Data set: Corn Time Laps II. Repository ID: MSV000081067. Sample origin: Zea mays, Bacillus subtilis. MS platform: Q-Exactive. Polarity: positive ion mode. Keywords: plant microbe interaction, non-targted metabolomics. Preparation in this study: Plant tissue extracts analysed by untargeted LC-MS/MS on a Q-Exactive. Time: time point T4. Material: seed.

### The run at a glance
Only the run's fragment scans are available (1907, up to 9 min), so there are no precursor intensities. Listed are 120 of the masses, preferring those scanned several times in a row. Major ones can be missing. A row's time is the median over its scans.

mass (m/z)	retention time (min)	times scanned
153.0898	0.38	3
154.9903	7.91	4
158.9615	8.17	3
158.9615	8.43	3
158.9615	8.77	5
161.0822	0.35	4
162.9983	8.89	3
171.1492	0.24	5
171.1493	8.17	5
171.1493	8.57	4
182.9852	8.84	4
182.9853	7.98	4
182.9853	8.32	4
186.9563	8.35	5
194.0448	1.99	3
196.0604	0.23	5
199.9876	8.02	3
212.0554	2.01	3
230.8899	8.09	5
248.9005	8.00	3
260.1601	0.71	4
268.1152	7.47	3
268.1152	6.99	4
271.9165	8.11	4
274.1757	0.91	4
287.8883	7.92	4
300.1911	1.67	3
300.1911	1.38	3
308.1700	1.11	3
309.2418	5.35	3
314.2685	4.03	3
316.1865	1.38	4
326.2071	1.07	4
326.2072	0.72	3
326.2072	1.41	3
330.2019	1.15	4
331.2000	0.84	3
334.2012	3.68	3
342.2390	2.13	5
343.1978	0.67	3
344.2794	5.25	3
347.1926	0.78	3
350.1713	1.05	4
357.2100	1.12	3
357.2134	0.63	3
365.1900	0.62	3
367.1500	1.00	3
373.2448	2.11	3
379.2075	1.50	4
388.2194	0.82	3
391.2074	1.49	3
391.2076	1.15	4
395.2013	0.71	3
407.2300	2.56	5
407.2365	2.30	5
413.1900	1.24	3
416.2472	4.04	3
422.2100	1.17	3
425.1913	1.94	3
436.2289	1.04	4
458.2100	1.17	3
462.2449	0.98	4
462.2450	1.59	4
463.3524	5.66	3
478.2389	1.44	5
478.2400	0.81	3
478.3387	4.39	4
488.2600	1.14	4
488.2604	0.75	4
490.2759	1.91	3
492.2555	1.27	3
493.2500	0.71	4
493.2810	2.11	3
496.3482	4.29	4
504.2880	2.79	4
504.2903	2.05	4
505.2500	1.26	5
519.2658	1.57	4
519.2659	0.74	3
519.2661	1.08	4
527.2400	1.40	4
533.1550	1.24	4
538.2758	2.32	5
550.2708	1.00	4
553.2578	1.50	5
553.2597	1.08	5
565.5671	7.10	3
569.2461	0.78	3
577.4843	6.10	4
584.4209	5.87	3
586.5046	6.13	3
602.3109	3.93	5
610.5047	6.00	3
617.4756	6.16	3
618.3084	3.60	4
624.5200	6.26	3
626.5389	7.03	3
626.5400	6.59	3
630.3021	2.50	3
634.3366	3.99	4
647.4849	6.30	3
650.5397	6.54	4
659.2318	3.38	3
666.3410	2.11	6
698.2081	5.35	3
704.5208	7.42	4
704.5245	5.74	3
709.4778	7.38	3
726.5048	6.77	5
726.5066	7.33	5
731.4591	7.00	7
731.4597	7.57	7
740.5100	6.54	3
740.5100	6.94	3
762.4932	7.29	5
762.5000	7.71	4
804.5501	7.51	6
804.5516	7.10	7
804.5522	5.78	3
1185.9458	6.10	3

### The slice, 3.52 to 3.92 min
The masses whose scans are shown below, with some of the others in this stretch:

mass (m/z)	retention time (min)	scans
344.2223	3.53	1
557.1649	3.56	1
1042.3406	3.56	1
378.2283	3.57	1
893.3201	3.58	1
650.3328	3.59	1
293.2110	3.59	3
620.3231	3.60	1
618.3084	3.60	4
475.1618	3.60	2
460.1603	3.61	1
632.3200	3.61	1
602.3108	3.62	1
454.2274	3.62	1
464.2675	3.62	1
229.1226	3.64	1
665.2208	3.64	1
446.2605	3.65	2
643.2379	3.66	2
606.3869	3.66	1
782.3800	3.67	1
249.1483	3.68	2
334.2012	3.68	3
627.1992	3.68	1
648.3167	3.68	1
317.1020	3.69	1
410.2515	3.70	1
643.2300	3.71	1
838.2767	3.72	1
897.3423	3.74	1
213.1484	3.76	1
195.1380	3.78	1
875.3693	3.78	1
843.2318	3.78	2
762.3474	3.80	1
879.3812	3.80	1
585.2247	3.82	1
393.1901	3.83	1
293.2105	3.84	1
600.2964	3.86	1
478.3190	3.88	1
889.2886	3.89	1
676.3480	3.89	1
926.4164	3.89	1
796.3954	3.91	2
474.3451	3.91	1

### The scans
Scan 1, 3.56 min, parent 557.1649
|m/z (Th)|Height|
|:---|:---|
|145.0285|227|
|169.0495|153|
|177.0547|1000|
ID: The ion is C28H29O12+. (p = 0.91).
Peak formulas, by exact mass:
  m/z 145.0285 C9H5O2+
  m/z 169.0495 C8H9O4+
  m/z 177.0547 C10H9O3+

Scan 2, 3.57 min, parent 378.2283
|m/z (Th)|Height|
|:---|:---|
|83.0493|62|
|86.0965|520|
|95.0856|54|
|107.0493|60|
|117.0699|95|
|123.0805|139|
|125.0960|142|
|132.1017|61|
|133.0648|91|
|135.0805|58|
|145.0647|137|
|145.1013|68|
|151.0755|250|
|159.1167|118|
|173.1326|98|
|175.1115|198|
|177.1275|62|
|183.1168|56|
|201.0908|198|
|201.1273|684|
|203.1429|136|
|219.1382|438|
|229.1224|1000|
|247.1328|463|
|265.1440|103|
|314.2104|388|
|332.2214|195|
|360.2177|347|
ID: C21H32NO5+; most likely C21H31NO5 as [M+H]+. No structure assigned. (p = 0.97).
Peak formulas, by exact mass:
  m/z 83.0493 C5H7O+
  m/z 86.0965 C5H12N+
  m/z 95.0856 C7H11+
  m/z 107.0493 C7H7O+
  m/z 117.0699 C9H9+
  m/z 123.0805 C8H11O+
  m/z 125.0960 C8H13O+
  m/z 132.1017 C6H14NO2+
  m/z 133.0648 C9H9O+
  m/z 135.0805 C9H11O+
  m/z 145.0647 C10H9O+
  m/z 145.1013 C11H13+
  m/z 151.0755 C9H11O2+
  m/z 159.1167 C12H15+
  m/z 173.1326 C13H17+
  m/z 175.1115 C12H15O+
  m/z 177.1275 C12H17O+
  m/z 183.1168 C14H15+ (C7H17NO5 lost)
  m/z 201.0908 C13H13O2+ (C8H19NO3 lost)
  m/z 201.1273 C14H17O+ (C7H15NO4 lost)
  m/z 203.1429 C14H19O+ (C7H13NO4 lost)
  m/z 219.1382 C14H19O2+ (C7H13NO3 lost)
  m/z 229.1224 C15H17O2+ (C6H15NO3 lost)
  m/z 247.1328 C15H19O3+ (C6H13NO2 lost)
  m/z 265.1440 C15H21O4+ (C6H11NO lost)
  m/z 314.2104 C20H28NO2+ (CH2O2 + H2O lost)
  m/z 332.2214 C20H30NO3+ (CH2O2 lost)
  m/z 360.2177 C21H30NO4+ (H2O lost)

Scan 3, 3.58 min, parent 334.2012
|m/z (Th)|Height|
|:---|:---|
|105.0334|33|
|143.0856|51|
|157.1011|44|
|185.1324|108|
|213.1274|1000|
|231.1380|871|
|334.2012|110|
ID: The ion is C19H28NO4+. (p = 1.00).
Peak formulas, by exact mass:
  m/z 143.0856 C11H11+ (C8H17NO4 lost)
  m/z 157.1011 C12H13+ (C7H15NO4 lost)
  m/z 185.1324 C14H17+ (C5H11NO4 lost)
  m/z 213.1274 C15H17O+ (C4H11NO3 lost)
  m/z 231.1380 C15H19O2+ (C4H9NO2 lost)
  m/z 334.2012 C19H28NO4+ (precursor)

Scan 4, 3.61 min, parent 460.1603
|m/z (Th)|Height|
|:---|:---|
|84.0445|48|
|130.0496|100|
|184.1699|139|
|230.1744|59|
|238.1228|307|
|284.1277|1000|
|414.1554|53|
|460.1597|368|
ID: Best ion formula, uncertain: C23H26NO9+. (p = 0.61).
Peak formulas, by exact mass:
  m/z 84.0445 C4H6NO+
  m/z 130.0496 C5H8NO3+
  m/z 238.1228 C16H16NO+
  m/z 284.1277 C17H18NO3+ (C6H8O6 lost)
  m/z 414.1554 C22H24NO7+ (CH2O2 lost)
  m/z 460.1597 C23H26NO9+ (precursor)

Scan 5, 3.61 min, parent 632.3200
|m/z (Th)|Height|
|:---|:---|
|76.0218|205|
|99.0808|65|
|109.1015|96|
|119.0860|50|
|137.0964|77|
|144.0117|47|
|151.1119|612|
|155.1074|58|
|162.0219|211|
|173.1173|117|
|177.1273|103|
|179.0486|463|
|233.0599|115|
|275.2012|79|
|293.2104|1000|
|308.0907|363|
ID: The ion is C29H50N3O10S+. (p = 0.96). Class: Carboxylic acids and derivatives.
Peak formulas, by exact mass:
  m/z 76.0218 C2H6NS+
  m/z 99.0808 C6H11O+
  m/z 109.1015 C8H13+
  m/z 119.0860 C9H11+
  m/z 137.0964 C9H13O+
  m/z 144.0117 C5H6NO2S+
  m/z 151.1119 C10H15O+
  m/z 155.1074 C9H15O2+
  m/z 162.0219 C5H8NO3S+
  m/z 173.1173 C9H17O3+
  m/z 177.1273 C12H17O+
  m/z 275.2012 C18H27O2+
  m/z 293.2104 C18H29O3+

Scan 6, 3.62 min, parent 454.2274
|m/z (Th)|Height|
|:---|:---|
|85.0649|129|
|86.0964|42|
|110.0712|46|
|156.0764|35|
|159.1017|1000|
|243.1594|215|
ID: C19H36NO11+; most likely C19H32O11 as [M+NH4]+. No structure assigned. (p = 0.98).
Peak formulas, by exact mass:
  m/z 85.0649 C5H9O+
  m/z 159.1017 C8H15O3+
  m/z 243.1594 C13H23O4+

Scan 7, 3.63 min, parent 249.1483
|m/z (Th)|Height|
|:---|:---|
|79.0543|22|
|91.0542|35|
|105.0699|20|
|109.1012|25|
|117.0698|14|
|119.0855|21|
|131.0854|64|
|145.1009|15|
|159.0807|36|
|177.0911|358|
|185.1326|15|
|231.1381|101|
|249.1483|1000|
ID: The ion is C15H21O3+. (p = 1.00).
Peak formulas, by exact mass:
  m/z 79.0543 C6H7+ (C9H14O3 lost)
  m/z 91.0542 C7H7+ (C8H14O3 lost)
  m/z 105.0699 C8H9+ (C7H12O3 lost)
  m/z 109.1012 C8H13+ (C7H8O3 lost)
  m/z 119.0855 C9H11+ (C6H10O3 lost)
  m/z 131.0854 C10H11+ (C5H10O3 lost)
  m/z 145.1009 C11H13+ (C4H8O3 lost)
  m/z 159.0807 C11H11O+ (C4H10O2 lost)
  m/z 177.0911 C11H13O2+ (C4H8O lost)
  m/z 185.1326 C14H17+ (CH2O2 + H2O lost)
  m/z 231.1381 C15H19O2+ (H2O lost)
  m/z 249.1483 C15H21O3+ (precursor)

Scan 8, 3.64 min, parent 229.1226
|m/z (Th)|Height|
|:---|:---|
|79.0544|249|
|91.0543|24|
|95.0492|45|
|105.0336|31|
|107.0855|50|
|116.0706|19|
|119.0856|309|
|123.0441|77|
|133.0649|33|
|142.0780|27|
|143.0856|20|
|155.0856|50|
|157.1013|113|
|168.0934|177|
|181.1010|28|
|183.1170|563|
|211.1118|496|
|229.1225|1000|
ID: The ion is C15H17O2+. (p = 1.00).
Peak formulas, by exact mass:
  m/z 79.0544 C6H7+ (C9H10O2 lost)
  m/z 91.0543 C7H7+ (C8H10O2 lost)
  m/z 95.0492 C6H7O+ (C9H10O lost)
  m/z 105.0336 C7H5O+ (C8H12O lost)
  m/z 107.0855 C8H11+ (C7H6O2 lost)
  m/z 119.0856 C9H11+ (C6H6O2 lost)
  m/z 123.0441 C7H7O2+ (C8H10 lost)
  m/z 133.0649 C9H9O+ (C6H8O lost)
  m/z 155.0856 C12H11+ (C3H6O2 lost)
  m/z 157.1013 C12H13+ (C3H4O2 lost)
  m/z 168.0934 C13H12+•
  m/z 181.1010 C14H13+ (CH4O2 lost)
  m/z 183.1170 C14H15+ (CH2O2 lost)
  m/z 211.1118 C15H15O+ (H2O lost)
  m/z 229.1225 C15H17O2+ (precursor)

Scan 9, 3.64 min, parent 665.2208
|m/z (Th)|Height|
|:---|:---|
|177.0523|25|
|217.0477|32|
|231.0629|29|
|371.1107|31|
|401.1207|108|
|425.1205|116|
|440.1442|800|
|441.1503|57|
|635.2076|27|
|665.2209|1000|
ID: C33H38NaO13+; most likely C33H38O13 as [M+Na]+. No structure assigned. (p = 0.99).
Peak formulas, by exact mass:
  m/z 401.1207 C19H22NaO8+
  m/z 425.1205 C21H22NaO8+
  m/z 665.2209 C33H38NaO13+ (precursor)
Structure candidates for C33H38O13 [M+Na]+, most likely first:
  0.23 HDPP-syringaresinol, COc1cc(C(=O)C(CO)Oc2c(OC)cc(C3OCC4C(c5cc(OC)c(O)c(OC)c5)OCC34)cc2OC)cc(OC)c1O (in silico)
  0.77 something else

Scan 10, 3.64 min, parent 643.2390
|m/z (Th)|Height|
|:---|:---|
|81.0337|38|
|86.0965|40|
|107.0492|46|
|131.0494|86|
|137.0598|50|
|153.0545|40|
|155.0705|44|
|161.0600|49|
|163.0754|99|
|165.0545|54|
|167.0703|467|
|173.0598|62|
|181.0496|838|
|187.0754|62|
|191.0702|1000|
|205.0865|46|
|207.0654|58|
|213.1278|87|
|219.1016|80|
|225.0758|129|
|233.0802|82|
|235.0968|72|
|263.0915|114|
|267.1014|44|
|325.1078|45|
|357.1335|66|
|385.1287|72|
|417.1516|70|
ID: Elutes with scan 9, and together they fit one molecule, C33H38O13, as [M+Na]+ there and [M+H]+ here. Neutral formula C33H38O13 ([M+H]+); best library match HDPP-syringaresinol, SMILES COc1cc(C(=O)C(CO)Oc2c(OC)cc(C3OCC4C(c5cc(OC)c(O)c(OC)c5)OCC34)cc2OC)cc(OC)c1O.
Peak formulas, by exact mass:
  m/z 81.0337 C5H5O+
  m/z 107.0492 C7H7O+
  m/z 131.0494 C9H7O+
  m/z 137.0598 C8H9O2+
  m/z 153.0545 C8H9O3+
  m/z 155.0705 C8H11O3+
  m/z 161.0600 C10H9O2+
  m/z 163.0754 C10H11O2+
  m/z 165.0545 C9H9O3+
  m/z 167.0703 C9H11O3+
  m/z 173.0598 C11H9O2+
  m/z 181.0496 C9H9O4+
  m/z 187.0754 C12H11O2+
  m/z 191.0702 C11H11O3+
  m/z 205.0865 C12H13O3+
  m/z 207.0654 C11H11O4+
  m/z 219.1016 C13H15O3+
  m/z 225.0758 C11H13O5+
  m/z 233.0802 C13H13O4+
  m/z 235.0968 C13H15O4+
  m/z 263.0915 C14H15O5+
  m/z 267.1014 C17H15O3+
  m/z 325.1078 C19H17O5+
  m/z 357.1335 C20H21O6+
  m/z 385.1287 C21H21O7+

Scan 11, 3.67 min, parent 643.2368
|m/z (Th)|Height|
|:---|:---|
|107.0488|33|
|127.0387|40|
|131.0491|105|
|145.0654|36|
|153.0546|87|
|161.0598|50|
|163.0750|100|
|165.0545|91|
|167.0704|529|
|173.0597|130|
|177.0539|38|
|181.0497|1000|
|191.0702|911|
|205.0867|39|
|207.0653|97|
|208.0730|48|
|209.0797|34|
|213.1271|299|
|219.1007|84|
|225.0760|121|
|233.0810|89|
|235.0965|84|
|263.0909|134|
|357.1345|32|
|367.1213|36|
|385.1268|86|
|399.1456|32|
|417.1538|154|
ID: Comes out with scan 9, and together they fit one molecule, C33H38O13, as [M+Na]+ there and [M+H]+ here. Putatively HDPP-syringaresinol (C33H38O13, [M+H]+): c1c(C(=O)C(CO)Oc2c(OC)cc(C3OCC4C(c5cc(OC)c(O)c(OC)c5)OCC34)cc2OC)cc(OC)c(O)c1OC Stereochemistry is not determined.
Peak formulas, by exact mass:
  m/z 107.0488 C7H7O+
  m/z 131.0491 C9H7O+
  m/z 145.0654 C10H9O+
  m/z 153.0546 C8H9O3+
  m/z 161.0598 C10H9O2+
  m/z 163.0750 C10H11O2+
  m/z 165.0545 C9H9O3+
  m/z 167.0704 C9H11O3+
  m/z 173.0597 C11H9O2+
  m/z 181.0497 C9H9O4+
  m/z 191.0702 C11H11O3+
  m/z 205.0867 C12H13O3+
  m/z 207.0653 C11H11O4+
  m/z 219.1007 C13H15O3+
  m/z 225.0760 C11H13O5+
  m/z 233.0810 C13H13O4+
  m/z 235.0965 C13H15O4+
  m/z 263.0909 C14H15O5+
  m/z 357.1345 C20H21O6+
  m/z 385.1268 C21H21O7+
  m/z 417.1538 C22H25O8+

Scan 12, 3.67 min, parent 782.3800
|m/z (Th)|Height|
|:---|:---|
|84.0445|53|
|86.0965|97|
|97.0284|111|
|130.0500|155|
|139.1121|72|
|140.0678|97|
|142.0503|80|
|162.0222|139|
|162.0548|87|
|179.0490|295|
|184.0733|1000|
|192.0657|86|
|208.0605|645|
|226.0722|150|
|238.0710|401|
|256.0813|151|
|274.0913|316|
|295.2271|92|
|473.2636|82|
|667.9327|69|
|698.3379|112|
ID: Low-mass fragments fit 142.0503 C6H8NO3+, 139.1121 C9H15O+, 130.0500 C5H8NO3+, 86.0965 C5H12N+, 84.0445 C4H6NO+.

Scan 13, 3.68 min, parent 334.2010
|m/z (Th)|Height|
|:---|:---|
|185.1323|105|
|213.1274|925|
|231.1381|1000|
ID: The ion is C19H28NO4+. (p = 1.00).
Peak formulas, by exact mass:
  m/z 185.1323 C14H17+ (C5H11NO4 lost)
  m/z 213.1274 C15H17O+ (C4H11NO3 lost)
  m/z 231.1381 C15H19O2+ (C4H9NO2 lost)

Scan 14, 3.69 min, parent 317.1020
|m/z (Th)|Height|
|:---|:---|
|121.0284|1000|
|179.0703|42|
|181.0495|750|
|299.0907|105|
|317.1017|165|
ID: C17H17O6+; most likely C17H16O6 as [M+H]+. No structure assigned. (p = 0.99).
Peak formulas, by exact mass:
  m/z 121.0284 C7H5O2+ (C10H12O4 lost)
  m/z 179.0703 C10H11O3+ (C7H6O3 lost)
  m/z 181.0495 C9H9O4+ (C8H8O2 lost)
  m/z 299.0907 C17H15O5+ (H2O lost)
  m/z 317.1017 C17H17O6+ (precursor)
Structure candidates for C17H16O6 [M+H]+, most likely first:
  0.24 COc1cc(O)c(C(=O)CC(=O)c2ccc(O)cc2)c(OC)c1
  0.76 something else

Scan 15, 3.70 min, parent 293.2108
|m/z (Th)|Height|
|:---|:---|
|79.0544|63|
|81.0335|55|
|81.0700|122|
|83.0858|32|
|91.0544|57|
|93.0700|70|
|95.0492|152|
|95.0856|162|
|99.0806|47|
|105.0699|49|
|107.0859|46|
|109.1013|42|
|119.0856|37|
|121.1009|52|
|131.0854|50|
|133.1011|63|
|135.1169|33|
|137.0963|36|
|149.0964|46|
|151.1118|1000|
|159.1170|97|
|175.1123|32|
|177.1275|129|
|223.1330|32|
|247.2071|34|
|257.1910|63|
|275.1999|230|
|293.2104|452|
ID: The ion is C18H29O3+. (p = 1.00).
Peak formulas, by exact mass:
  m/z 79.0544 C6H7+
  m/z 81.0335 C5H5O+
  m/z 81.0700 C6H9+
  m/z 91.0544 C7H7+
  m/z 93.0700 C7H9+
  m/z 95.0492 C6H7O+ (C12H22O2 lost)
  m/z 95.0856 C7H11+ (C11H18O3 lost)
  m/z 99.0806 C6H11O+ (C12H18O2 lost)
  m/z 105.0699 C8H9+ (C10H20O3 lost)
  m/z 107.0859 C8H11+ (C10H18O3 lost)
  m/z 109.1013 C8H13+ (C10H16O3 lost)
  m/z 121.1009 C9H13+ (C9H16O3 lost)
  m/z 131.0854 C10H11+ (C8H18O3 lost)
  m/z 133.1011 C10H13+ (C8H16O3 lost)
  m/z 149.0964 C10H13O+ (C8H16O2 lost)
  m/z 151.1118 C10H15O+ (C8H14O2 lost)
  m/z 159.1170 C12H15+ (C6H14O3 lost)
  m/z 177.1275 C12H17O+ (C6H12O2 lost)
  m/z 257.1910 C18H25O+ (2 H2O lost)
  m/z 275.1999 C18H27O2+ (H2O lost)
  m/z 293.2104 C18H29O3+ (precursor)

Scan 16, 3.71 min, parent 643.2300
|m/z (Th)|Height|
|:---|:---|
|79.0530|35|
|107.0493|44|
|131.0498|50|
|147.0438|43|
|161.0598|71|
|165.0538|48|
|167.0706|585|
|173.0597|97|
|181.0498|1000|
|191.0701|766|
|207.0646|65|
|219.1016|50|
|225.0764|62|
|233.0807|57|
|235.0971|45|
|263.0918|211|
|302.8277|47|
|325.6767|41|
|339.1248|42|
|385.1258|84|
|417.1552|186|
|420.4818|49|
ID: Formula candidates: C23H39N4O17+, score 0.16; C35H35N2O10+, score 0.14.

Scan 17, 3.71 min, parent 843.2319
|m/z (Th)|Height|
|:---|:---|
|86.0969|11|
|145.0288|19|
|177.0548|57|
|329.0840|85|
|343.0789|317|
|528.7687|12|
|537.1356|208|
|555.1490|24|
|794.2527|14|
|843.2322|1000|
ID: Smiglaside C (Not validated), COc1cc(C=CC(=O)OCC2OC(CO)(OC3OC(COC(C)=O)C(OC(C)=O)C(O)C3OC(C)=O)C(OC(=O)C=Cc3ccc(O)c(OC)c3)C2O)ccc1O or a close isomer (C38H44O20, [M+Na]+). (p = 0.94).
Peak formulas, by exact mass:
  m/z 145.0288 C9H5O2+
  m/z 177.0548 C10H9O3+
  m/z 329.0840 C12H18NaO9+
  m/z 343.0789 C16H16NaO7+
  m/z 537.1356 C26H26NaO11+
  m/z 843.2322 C38H44NaO20+ (precursor)
Structure candidates for C38H44O20 [M+Na]+, most likely first:
  0.42 Smiglaside C (Not validated), COc1cc(C=CC(=O)OCC2OC(CO)(OC3OC(COC(C)=O)C(OC(C)=O)C(O)C3OC(C)=O)C(OC(=O)C=Cc3ccc(O)c(OC)c3)C2O)ccc1O
  0.04 COc1cc(C=CC(=O)OCC2OC(COC(C)=O)(OC3OC(COC(C)=O)C(O)C(O)C3OC(C)=O)C(OC(=O)C=Cc3ccc(O)c(OC)c3)C2O)ccc1O
  0.54 something else

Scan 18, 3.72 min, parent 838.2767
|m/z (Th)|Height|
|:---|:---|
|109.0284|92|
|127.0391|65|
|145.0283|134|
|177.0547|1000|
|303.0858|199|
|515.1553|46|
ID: Elutes with scan 17, and the two masses fit one molecule, C38H44O20, as [M+Na]+ there and [M+NH4]+ here. Smiglaside C (Not validated), COc1cc(C=CC(=O)OCC2OC(CO)(OC3OC(COC(C)=O)C(OC(C)=O)C(O)C3OC(C)=O)C(OC(=O)C=Cc3ccc(O)c(OC)c3)C2O)ccc1O or a close isomer (C38H44O20, [M+NH4]+). (p = 0.99).
Peak formulas, by exact mass:
  m/z 109.0284 C6H5O2+
  m/z 127.0391 C6H7O3+
  m/z 145.0283 C9H5O2+
  m/z 177.0547 C10H9O3+
  m/z 303.0858 C16H15O6+
  m/z 515.1553 C26H27O11+
Structure candidates for C38H44O20 [M+NH4]+, most likely first:
  0.35 Smiglaside C (Not validated), COc1cc(C=CC(=O)OCC2OC(CO)(OC3OC(COC(C)=O)C(OC(C)=O)C(O)C3OC(C)=O)C(OC(=O)C=Cc3ccc(O)c(OC)c3)C2O)ccc1O
  0.03 COc1cc(C=CC(=O)OCC2OC(COC(C)=O)(OC3OC(COC(C)=O)C(O)C(O)C3O)C(OC(=O)C=Cc3ccc(O)c(OC)c3)C2OC(C)=O)ccc1O
  0.62 something else

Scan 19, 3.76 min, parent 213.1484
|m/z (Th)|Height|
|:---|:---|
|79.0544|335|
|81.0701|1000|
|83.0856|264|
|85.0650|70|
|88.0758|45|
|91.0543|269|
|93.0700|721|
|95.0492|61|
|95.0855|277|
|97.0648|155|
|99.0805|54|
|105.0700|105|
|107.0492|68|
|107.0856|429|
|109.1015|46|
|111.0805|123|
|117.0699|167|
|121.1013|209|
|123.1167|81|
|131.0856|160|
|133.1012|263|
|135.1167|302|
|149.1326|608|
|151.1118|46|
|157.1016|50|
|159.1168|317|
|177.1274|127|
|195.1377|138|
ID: The ion is C12H21O3+. (p = 1.00).
Peak formulas, by exact mass:
  m/z 79.0544 C6H7+ (C6H14O3 lost)
  m/z 81.0701 C6H9+ (C6H12O3 lost)
  m/z 83.0856 C6H11+ (C6H10O3 lost)
  m/z 85.0650 C5H9O+ (C7H12O2 lost)
  m/z 91.0543 C7H7+
  m/z 93.0700 C7H9+ (C5H12O3 lost)
  m/z 95.0492 C6H7O+ (C6H14O2 lost)
  m/z 95.0855 C7H11+ (C5H10O3 lost)
  m/z 97.0648 C6H9O+ (C6H12O2 lost)
  m/z 99.0805 C6H11O+ (C6H10O2 lost)
  m/z 105.0700 C8H9+
  m/z 107.0492 C7H7O+
  m/z 107.0856 C8H11+ (C4H10O3 lost)
  m/z 109.1015 C8H13+ (C4H8O3 lost)
  m/z 111.0805 C7H11O+ (C5H10O2 lost)
  m/z 117.0699 C9H9+
  m/z 121.1013 C9H13+ (C3H8O3 lost)
  m/z 123.1167 C9H15+ (C3H6O3 lost)
  m/z 131.0856 C10H11+
  m/z 133.1012 C10H13+
  m/z 135.1167 C10H15+ (C2H6O3 lost)
  m/z 149.1326 C11H17+ (CH2O2 + H2O lost)
  m/z 151.1118 C10H15O+ (C2H6O2 lost)
  m/z 159.1168 C12H15+ (3 H2O lost)
  m/z 177.1274 C12H17O+ (2 H2O lost)
  m/z 195.1377 C12H19O2+ (H2O lost)

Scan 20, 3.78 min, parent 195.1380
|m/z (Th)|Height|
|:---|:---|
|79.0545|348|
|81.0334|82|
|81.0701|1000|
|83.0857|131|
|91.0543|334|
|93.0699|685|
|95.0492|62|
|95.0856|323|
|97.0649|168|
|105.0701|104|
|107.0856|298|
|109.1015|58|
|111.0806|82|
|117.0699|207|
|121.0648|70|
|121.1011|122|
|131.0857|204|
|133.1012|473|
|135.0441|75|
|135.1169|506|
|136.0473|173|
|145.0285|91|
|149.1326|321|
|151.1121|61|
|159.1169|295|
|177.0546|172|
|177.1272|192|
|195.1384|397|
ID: The ion is C12H19O2+. (p = 1.00).
Peak formulas, by exact mass:
  m/z 79.0545 C6H7+ (C6H12O2 lost)
  m/z 81.0334 C5H5O+ (C7H14O lost)
  m/z 81.0701 C6H9+ (C6H10O2 lost)
  m/z 83.0857 C6H11+ (C6H8O2 lost)
  m/z 91.0543 C7H7+ (C5H12O2 lost)
  m/z 93.0699 C7H9+ (C5H10O2 lost)
  m/z 95.0492 C6H7O+ (C6H12O lost)
  m/z 95.0856 C7H11+ (C5H8O2 lost)
  m/z 97.0649 C6H9O+ (C6H10O lost)
  m/z 105.0701 C8H9+ (C4H10O2 lost)
  m/z 107.0856 C8H11+ (C4H8O2 lost)
  m/z 109.1015 C8H13+ (C4H6O2 lost)
  m/z 111.0806 C7H11O+ (C5H8O lost)
  m/z 117.0699 C9H9+
  m/z 121.0648 C8H9O+ (C4H10O lost)
  m/z 121.1011 C9H13+ (C3H6O2 lost)
  m/z 131.0857 C10H11+
  m/z 133.1012 C10H13+ (C2H6O2 lost)
  m/z 135.1169 C10H15+ (C2H4O2 lost)
  m/z 149.1326 C11H17+ (CH2O2 lost)
  m/z 151.1121 C10H15O+ (C2H4O lost)
  m/z 159.1169 C12H15+ (2 H2O lost)
  m/z 177.1272 C12H17O+ (H2O lost)
  m/z 195.1384 C12H19O2+ (precursor)

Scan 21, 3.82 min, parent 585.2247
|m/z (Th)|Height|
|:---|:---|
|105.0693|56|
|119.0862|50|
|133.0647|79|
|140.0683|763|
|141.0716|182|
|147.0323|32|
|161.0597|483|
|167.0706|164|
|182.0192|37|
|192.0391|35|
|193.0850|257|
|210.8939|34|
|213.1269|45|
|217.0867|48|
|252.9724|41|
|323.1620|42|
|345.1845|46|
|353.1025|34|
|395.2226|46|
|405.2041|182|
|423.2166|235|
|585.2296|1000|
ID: Low-mass fragments fit 119.0862 C9H11+, 105.0693 C8H9+.

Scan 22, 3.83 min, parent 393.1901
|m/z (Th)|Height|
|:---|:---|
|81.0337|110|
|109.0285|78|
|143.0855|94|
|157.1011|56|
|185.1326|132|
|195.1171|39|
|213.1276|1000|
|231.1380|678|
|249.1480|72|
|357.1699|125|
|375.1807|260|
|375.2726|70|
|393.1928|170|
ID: The ion is C21H29O7+. (p = 0.95).
Peak formulas, by exact mass:
  m/z 81.0337 C5H5O+
  m/z 109.0285 C6H5O2+
  m/z 143.0855 C11H11+
  m/z 157.1011 C12H13+
  m/z 185.1326 C14H17+
  m/z 213.1276 C15H17O+ (C6H12O6 lost)
  m/z 231.1380 C15H19O2+ (C6H10O5 lost)
  m/z 249.1480 C15H21O3+ (C6H8O4 lost)
  m/z 357.1699 C21H25O5+ (2 H2O lost)
  m/z 375.1807 C21H27O6+ (H2O lost)
  m/z 393.1928 C21H29O7+ (precursor)

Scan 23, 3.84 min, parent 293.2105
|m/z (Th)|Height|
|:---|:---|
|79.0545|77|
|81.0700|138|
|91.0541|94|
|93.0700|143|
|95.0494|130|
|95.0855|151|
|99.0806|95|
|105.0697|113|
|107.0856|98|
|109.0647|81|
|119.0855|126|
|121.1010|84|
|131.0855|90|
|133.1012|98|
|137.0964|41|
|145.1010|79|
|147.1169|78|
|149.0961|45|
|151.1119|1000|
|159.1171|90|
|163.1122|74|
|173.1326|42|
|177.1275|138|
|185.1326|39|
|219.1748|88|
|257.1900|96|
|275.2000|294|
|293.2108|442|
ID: The ion is C18H29O3+. (p = 1.00).
Peak formulas, by exact mass:
  m/z 79.0545 C6H7+
  m/z 81.0700 C6H9+
  m/z 91.0541 C7H7+
  m/z 93.0700 C7H9+
  m/z 95.0494 C6H7O+ (C12H22O2 lost)
  m/z 95.0855 C7H11+ (C11H18O3 lost)
  m/z 99.0806 C6H11O+ (C12H18O2 lost)
  m/z 105.0697 C8H9+ (C10H20O3 lost)
  m/z 107.0856 C8H11+ (C10H18O3 lost)
  m/z 109.0647 C7H9O+ (C11H20O2 lost)
  m/z 119.0855 C9H11+ (C9H18O3 lost)
  m/z 121.1010 C9H13+ (C9H16O3 lost)
  m/z 131.0855 C10H11+ (C8H18O3 lost)
  m/z 133.1012 C10H13+ (C8H16O3 lost)
  m/z 137.0964 C9H13O+ (C9H16O2 lost)
  m/z 145.1010 C11H13+ (C7H16O3 lost)
  m/z 147.1169 C11H15+ (C7H14O3 lost)
  m/z 149.0961 C10H13O+ (C8H16O2 lost)
  m/z 151.1119 C10H15O+ (C8H14O2 lost)
  m/z 159.1171 C12H15+ (C6H14O3 lost)
  m/z 163.1122 C11H15O+ (C7H14O2 lost)
  m/z 173.1326 C13H17+ (C5H12O3 lost)
  m/z 177.1275 C12H17O+ (C6H12O2 lost)
  m/z 219.1748 C15H23O+ (C3H6O2 lost)
  m/z 257.1900 C18H25O+ (2 H2O lost)
  m/z 275.2000 C18H27O2+ (H2O lost)
  m/z 293.2108 C18H29O3+ (precursor)

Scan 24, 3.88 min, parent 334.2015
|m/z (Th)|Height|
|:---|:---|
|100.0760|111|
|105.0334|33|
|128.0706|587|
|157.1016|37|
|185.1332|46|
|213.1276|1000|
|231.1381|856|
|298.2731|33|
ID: The ion is C19H28NO4+. (p = 1.00).
Peak formulas, by exact mass:
  m/z 100.0760 C5H10NO+
  m/z 128.0706 C6H10NO2+
  m/z 185.1332 C14H17+ (C5H11NO4 lost)
  m/z 213.1276 C15H17O+ (C4H11NO3 lost)
  m/z 231.1381 C15H19O2+ (C4H9NO2 lost)

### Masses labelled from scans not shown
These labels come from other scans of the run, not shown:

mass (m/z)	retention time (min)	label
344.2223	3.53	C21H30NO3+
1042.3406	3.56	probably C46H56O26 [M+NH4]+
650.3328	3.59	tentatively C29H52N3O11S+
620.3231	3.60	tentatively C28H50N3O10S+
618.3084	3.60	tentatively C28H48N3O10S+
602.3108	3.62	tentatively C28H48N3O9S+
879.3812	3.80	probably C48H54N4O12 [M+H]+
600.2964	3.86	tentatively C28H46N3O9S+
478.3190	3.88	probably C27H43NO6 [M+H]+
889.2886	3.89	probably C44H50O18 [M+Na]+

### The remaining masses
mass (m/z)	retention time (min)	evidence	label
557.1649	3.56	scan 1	C28H29O12+
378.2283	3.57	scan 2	probably C21H31NO5 [M+H]+
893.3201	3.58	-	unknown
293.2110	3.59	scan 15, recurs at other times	C18H29O3+ (perhaps background, or a peak's tail)
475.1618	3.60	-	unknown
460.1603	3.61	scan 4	tentatively C23H26NO9+
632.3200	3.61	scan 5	C29H50N3O10S+
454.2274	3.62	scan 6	probably C19H32O11 [M+NH4]+
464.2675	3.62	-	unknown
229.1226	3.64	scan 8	C15H17O2+
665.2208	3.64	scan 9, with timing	probably [M+Na]+ of the molecule that gives 643.2379 (putatively HDPP-syringaresinol)
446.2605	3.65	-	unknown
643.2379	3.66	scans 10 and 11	putatively HDPP-syringaresinol, C33H38O13 [M+H]+
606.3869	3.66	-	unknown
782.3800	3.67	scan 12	unknown
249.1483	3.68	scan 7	C15H21O3+
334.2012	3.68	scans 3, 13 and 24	C19H28NO4+
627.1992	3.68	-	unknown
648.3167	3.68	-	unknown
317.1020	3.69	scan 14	probably C17H16O6 [M+H]+
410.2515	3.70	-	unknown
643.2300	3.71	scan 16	unknown
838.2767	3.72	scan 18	Smiglaside C (Not validated) or an isomer, C38H44O20 [M+NH4]+
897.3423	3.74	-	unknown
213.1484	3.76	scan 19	C12H21O3+
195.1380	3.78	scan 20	C12H19O2+
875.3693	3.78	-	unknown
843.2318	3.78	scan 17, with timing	probably [M+Na]+ of the molecule that gives 838.2767 (Smiglaside C (Not validated) or an isomer)
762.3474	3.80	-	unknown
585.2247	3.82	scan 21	unknown
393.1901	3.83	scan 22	C21H29O7+
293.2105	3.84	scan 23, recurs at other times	C18H29O3+ (perhaps background, or a peak's tail)
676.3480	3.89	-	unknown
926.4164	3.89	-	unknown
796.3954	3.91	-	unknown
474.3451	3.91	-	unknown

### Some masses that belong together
- At 3.66 min, 2 masses probably come from one molecule, putatively HDPP-syringaresinol (C33H38O13): 643.2379 [M+H]+ and 665.2208 [M+Na]+.
- At 3.72 min, 2 masses probably come from one molecule, Smiglaside C (Not validated) or an isomer (C38H44O20): 838.2767 [M+NH4]+ and 843.2318 [M+Na]+.